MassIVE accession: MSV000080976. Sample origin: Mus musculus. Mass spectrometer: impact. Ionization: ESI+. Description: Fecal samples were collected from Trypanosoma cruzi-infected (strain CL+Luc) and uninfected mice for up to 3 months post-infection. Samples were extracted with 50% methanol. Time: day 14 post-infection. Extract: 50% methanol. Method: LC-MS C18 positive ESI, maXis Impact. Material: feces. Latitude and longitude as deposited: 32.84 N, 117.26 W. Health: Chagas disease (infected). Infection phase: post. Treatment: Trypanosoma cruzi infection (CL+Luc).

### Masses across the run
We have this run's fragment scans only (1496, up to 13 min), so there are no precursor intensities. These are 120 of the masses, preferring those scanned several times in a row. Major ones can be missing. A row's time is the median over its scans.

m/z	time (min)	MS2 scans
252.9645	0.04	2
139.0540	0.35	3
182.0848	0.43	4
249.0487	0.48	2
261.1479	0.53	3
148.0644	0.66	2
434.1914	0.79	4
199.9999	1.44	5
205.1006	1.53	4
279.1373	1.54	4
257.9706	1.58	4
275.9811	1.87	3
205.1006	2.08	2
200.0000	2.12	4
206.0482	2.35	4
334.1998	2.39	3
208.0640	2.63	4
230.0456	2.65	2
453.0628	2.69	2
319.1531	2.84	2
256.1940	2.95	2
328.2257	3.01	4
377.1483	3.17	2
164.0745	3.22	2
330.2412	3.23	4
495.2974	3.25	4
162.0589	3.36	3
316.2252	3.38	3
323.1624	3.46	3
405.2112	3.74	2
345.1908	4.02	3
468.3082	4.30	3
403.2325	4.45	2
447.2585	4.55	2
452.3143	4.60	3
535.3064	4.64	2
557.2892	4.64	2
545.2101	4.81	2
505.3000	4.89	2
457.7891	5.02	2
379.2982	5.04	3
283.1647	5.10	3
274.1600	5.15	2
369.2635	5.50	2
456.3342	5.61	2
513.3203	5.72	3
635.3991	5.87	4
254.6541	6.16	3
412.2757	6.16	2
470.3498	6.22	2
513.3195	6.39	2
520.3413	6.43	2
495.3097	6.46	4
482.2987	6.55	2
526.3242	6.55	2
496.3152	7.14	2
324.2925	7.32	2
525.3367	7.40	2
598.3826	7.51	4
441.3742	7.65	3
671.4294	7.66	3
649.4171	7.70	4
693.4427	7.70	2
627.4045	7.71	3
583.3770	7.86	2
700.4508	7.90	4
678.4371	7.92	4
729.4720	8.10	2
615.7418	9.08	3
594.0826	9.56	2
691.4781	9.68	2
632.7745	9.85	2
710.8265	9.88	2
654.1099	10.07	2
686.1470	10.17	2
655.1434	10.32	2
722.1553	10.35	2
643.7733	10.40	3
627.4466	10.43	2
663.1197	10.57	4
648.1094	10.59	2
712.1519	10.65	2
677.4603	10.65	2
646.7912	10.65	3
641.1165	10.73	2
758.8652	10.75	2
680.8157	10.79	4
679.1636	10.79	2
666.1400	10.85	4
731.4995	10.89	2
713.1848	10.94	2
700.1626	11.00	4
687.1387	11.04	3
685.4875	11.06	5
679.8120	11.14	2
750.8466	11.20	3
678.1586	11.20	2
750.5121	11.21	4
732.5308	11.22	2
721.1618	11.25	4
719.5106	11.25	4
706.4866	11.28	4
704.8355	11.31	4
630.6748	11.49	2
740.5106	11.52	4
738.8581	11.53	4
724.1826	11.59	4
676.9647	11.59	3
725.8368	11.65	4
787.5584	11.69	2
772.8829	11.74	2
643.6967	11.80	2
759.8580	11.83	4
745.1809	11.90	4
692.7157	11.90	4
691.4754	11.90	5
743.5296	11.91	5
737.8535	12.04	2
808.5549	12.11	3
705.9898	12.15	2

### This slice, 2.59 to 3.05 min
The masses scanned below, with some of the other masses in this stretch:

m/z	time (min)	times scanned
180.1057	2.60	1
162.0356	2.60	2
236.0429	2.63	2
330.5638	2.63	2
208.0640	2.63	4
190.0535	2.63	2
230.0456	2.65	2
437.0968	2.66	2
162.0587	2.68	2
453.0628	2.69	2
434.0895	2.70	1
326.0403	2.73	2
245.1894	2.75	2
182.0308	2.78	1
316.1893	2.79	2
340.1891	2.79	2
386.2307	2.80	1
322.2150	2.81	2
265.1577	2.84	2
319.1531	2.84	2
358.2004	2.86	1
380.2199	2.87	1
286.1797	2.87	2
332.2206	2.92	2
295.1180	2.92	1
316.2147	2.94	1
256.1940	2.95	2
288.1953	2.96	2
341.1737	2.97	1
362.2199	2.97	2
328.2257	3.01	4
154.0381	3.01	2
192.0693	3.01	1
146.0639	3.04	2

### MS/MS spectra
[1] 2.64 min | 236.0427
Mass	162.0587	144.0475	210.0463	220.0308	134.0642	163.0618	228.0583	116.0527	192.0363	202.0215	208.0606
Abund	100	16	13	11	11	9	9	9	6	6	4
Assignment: Tentative formulas, best first: C8H14NO3S2+, score 0.10.

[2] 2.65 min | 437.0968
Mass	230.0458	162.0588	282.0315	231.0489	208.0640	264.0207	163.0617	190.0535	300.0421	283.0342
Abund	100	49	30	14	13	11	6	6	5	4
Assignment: Ion formula probably C20H18N2NaO8+.
Peaks: m/z 208.0640 C13H8N2O+• | m/z 230.0458 C12H8NO4+

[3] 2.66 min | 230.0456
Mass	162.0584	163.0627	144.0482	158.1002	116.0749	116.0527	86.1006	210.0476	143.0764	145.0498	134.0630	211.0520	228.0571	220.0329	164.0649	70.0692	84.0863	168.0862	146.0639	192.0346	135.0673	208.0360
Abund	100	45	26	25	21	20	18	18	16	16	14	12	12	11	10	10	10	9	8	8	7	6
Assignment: Ion formula probably C7H13NNaO4S+. This ion alone may not settle the call.

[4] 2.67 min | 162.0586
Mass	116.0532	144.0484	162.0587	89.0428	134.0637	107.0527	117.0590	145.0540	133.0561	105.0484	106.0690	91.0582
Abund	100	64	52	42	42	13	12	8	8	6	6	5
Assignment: Ion formula probably C6H12NO2S+. This scan alone may not settle the call.
Peaks: m/z 89.0428 C4H9S+ (loss of C2H3NO2) | m/z 91.0582 C4H11S+ (loss of C2HNO2) | m/z 106.0690 C4H12NS+ (loss of C2O2) | m/z 107.0527 C4H11OS+ (loss of C2HNO) | m/z 116.0532 C5H10NS+ (loss of CH2O2) | m/z 134.0637 C5H12NOS+ (loss of CO) | m/z 144.0484 C6H10NOS+ (loss of H2O) | m/z 162.0587 C6H12NO2S+ precursor

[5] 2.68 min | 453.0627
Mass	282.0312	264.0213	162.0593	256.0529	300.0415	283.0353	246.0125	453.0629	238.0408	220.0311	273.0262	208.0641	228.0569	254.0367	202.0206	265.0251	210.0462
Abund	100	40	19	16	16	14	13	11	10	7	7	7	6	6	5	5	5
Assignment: Tentative formulas, best first: C18H17N2O10S+, score 0.27.

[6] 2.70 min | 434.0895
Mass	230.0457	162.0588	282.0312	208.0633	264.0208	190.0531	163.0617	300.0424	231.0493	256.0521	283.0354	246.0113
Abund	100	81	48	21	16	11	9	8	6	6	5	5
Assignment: Tentative formulas, best first: C15H20N3O10S+, score 0.31.

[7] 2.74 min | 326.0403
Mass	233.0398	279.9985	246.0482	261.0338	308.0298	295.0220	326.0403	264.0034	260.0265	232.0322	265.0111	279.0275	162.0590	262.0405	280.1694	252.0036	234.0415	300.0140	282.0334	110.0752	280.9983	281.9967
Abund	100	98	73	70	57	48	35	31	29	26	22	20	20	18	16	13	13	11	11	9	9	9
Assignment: [M+H]+ of C11H11N5O3S2, probably Urothion, CSc1c(C(O)CO)sc2nc3nc(N)[nH]c(=O)c3nc12.
Possible structures for C11H11N5O3S2 [M+H]+ (probability): Urothion, CSc1c(C(O)CO)sc2nc3nc(N)[nH]c(=O)c3nc12 0.80 | not listed 0.20
Peaks: m/z 260.0265 C10H6N5O2S+ | m/z 261.0338 C10H7N5O2S+• | m/z 262.0405 C10H8N5O2S+ (loss of CH4OS) | m/z 264.0034 C9H6N5OS2+ (*c1sc2nc3nc(N)[nH]c(=O)c3nc2c1SC) | m/z 279.0275 C10H9N5OS2+• | m/z 279.9985 C9H6N5O2S2+ (loss of C2H6O) | m/z 295.0220 C10H9N5O2S2+• | m/z 308.0298 C11H10N5O2S2+ (loss of H2O) | m/z 326.0403 C11H12N5O3S2+ precursor

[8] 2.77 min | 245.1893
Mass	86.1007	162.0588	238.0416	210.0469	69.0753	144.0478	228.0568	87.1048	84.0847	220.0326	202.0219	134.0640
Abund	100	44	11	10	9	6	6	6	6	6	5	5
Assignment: Ion formula probably C12H25N2O3+. This scan alone may not settle the call. Some main peaks are unassigned, so the spectrum may be mixed.

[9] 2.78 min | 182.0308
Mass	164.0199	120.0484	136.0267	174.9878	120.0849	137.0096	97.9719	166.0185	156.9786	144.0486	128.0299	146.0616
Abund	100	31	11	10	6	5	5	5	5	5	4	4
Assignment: Tentative formulas, best first: C5H12NO2S2+, score 0.52. Top candidate: [M+H]+ of C5H11NO2S2. Under C5H12NO2S2+: peaks explained: 164.0199 C5H10NOS2+, 137.0096 C4H9OS2+, 136.0267 C4H10NS2+, 120.0484 C4H10NOS+. Losses from the precursor: H2O to 164.0199.

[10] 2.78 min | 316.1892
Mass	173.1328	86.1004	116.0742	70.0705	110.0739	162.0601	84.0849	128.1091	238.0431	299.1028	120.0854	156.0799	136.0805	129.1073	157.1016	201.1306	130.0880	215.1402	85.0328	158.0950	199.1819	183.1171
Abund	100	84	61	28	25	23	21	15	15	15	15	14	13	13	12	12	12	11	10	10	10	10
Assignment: Not annotated.

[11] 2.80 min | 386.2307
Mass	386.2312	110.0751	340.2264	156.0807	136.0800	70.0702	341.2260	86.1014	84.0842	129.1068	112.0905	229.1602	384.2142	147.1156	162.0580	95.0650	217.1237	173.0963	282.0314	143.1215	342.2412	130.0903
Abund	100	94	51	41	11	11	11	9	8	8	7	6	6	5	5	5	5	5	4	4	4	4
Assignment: Ion formula probably C18H32N3O6+. This scan alone may not settle the call.

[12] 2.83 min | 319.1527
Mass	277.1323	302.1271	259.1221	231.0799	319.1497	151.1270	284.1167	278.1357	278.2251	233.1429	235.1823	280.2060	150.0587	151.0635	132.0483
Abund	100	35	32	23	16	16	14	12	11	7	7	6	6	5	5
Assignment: Losses from the precursor: NH3 to 302.1271, H2O + NH3 to 284.1167.

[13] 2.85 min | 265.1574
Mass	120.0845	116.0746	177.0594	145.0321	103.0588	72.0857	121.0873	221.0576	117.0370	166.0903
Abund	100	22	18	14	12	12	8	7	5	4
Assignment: Ion C14H21N2O3+, likely [M+H]+ of C14H20N2O3; structure open. Some main peaks are unassigned, so the spectrum may be mixed.

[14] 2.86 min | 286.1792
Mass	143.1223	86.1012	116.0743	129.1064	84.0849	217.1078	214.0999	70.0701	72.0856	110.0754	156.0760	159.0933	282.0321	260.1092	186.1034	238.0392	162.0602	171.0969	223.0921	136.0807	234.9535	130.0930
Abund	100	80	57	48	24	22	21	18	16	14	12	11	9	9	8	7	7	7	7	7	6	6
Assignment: Ion C13H24N3O4+, likely [M+H]+ of C13H23N3O4; structure open. Some main peaks are unassigned, so the spectrum may be mixed.

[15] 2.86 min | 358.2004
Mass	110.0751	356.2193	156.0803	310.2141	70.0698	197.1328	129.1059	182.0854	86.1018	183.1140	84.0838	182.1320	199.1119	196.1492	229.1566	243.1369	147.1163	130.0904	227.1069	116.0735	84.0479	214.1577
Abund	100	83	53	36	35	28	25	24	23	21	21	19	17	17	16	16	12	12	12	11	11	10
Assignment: Ion formula probably C16H28N3O6+. This scan alone may not settle the call. Some main peaks are unassigned, so the spectrum may be mixed.

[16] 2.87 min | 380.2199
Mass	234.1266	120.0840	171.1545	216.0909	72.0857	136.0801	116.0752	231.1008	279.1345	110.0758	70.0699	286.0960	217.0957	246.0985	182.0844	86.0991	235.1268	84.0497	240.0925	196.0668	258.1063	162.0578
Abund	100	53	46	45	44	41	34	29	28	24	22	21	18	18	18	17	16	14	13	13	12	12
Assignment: Ion formula probably C19H30N3O5+. This scan alone may not settle the call. Some main peaks are unassigned, so the spectrum may be mixed.

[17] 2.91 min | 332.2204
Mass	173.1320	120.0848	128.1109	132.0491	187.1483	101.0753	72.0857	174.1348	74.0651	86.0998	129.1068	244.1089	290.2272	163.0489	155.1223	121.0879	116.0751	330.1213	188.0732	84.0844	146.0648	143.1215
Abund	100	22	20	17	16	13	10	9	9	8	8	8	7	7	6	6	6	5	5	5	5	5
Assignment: Ion C15H30N3O5+, likely [M+H]+ of C15H29N3O5; structure open.

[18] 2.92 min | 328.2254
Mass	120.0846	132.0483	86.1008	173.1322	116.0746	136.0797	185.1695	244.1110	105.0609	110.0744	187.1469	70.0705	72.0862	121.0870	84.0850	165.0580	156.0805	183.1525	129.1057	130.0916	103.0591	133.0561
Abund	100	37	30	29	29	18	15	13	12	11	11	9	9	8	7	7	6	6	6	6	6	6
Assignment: Ion formula C16H30N3O4+; adduct and structure open. This scan alone may not settle the call. Some main peaks are unassigned, so the spectrum may be mixed.

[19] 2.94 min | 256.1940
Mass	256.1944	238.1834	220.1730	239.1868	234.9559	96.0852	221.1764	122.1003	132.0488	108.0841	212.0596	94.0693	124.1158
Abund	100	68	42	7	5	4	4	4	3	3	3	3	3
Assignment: Ion C14H26NO3+, likely [M+H]+ of C14H25NO3; structure open. This scan alone may not settle the call.
Peaks: m/z 238.1834 C14H24NO2+ (loss of H2O) | m/z 256.1944 C14H26NO3+ precursor

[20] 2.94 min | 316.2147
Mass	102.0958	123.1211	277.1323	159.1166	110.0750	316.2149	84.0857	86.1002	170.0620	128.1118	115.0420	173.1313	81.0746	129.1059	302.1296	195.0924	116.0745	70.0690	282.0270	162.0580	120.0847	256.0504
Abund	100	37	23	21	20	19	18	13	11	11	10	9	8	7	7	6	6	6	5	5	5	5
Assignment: Ion formula probably C16H30NO5+. This scan alone may not settle the call. Some main peaks are unassigned, so the spectrum may be mixed.

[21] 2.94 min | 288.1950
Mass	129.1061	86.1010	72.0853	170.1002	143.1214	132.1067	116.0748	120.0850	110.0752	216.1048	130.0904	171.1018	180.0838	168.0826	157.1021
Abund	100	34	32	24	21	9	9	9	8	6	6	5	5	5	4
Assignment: Ion C13H26N3O4+, likely [M+H]+ of C13H25N3O4; structure open. Some main peaks are unassigned, so the spectrum may be mixed.

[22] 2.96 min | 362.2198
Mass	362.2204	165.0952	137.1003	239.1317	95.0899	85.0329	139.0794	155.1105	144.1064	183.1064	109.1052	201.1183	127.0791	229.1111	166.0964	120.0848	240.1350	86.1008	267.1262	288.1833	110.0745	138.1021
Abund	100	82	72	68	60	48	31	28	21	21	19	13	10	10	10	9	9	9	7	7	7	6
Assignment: Ion formula probably C17H32NO7+. Some main peaks are unassigned, so the spectrum may be mixed.

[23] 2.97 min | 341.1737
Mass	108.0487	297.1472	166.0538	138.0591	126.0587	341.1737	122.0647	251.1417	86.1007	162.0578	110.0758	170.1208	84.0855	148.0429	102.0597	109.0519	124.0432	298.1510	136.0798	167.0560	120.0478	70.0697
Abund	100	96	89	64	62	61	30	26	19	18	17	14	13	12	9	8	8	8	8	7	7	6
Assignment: Reads as metal adduct ion.

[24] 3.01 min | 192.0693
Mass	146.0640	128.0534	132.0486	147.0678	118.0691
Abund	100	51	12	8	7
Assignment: [M+H]+ of C7H13NO3S; best candidate, uncertain: N-acetyl-dl-methionine, CSCCC(NC(C)=O)C(=O)O. Class: Carboxylic acids and derivatives.
Possible structures for C7H13NO3S [M+H]+ (probability): N-acetyl-dl-methionine, CSCCC(NC(C)=O)C(=O)O 0.52 | CC(=O)CNC(CCS)C(=O)O 0.05 | not listed 0.43
Peaks: m/z 118.0691 C5H12NS+ (loss of C2H2O3) | m/z 128.0534 C6H10NS+ (loss of CH2O2 + H2O) | m/z 132.0486 C5H10NOS+ (loss of C2H4O2) | m/z 146.0640 C6H12NOS+ (loss of CH2O2)

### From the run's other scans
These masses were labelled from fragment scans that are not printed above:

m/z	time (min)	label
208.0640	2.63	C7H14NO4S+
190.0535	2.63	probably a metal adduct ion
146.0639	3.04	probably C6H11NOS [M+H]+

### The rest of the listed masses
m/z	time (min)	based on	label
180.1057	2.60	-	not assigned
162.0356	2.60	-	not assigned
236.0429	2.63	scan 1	not assigned
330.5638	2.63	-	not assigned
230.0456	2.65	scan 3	tentatively C7H13NNaO4S+
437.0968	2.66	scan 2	tentatively C20H18N2NaO8+
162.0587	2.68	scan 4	tentatively C6H12NO2S+
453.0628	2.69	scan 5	not assigned
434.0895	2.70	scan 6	not assigned
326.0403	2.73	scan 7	likely Urothion, C11H11N5O3S2 [M+H]+
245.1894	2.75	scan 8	tentatively C12H25N2O3+ (the spectrum may be mixed)
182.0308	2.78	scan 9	not assigned
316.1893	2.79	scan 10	not assigned
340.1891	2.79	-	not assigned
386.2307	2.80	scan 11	tentatively C18H32N3O6+
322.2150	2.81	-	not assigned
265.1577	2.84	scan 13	probably C14H20N2O3 [M+H]+ (the spectrum may be mixed)
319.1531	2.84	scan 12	not assigned
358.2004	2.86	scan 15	tentatively C16H28N3O6+ (the spectrum may be mixed)
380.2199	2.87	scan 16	tentatively C19H30N3O5+ (the spectrum may be mixed)
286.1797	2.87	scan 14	probably C13H23N3O4 [M+H]+ (the spectrum may be mixed)
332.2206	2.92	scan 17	probably C15H29N3O5 [M+H]+
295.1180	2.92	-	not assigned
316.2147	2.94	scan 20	tentatively C16H30NO5+ (the spectrum may be mixed)
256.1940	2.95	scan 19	probably C14H25NO3 [M+H]+
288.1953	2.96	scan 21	probably C13H25N3O4 [M+H]+ (the spectrum may be mixed)
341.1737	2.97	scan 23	probably a metal adduct ion
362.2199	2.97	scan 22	tentatively C17H32NO7+ (the spectrum may be mixed)
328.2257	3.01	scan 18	probably C16H30N3O4+ (the spectrum may be mixed)
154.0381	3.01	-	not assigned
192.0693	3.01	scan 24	tentatively N-acetyl-dl-methionine, C7H13NO3S [M+H]+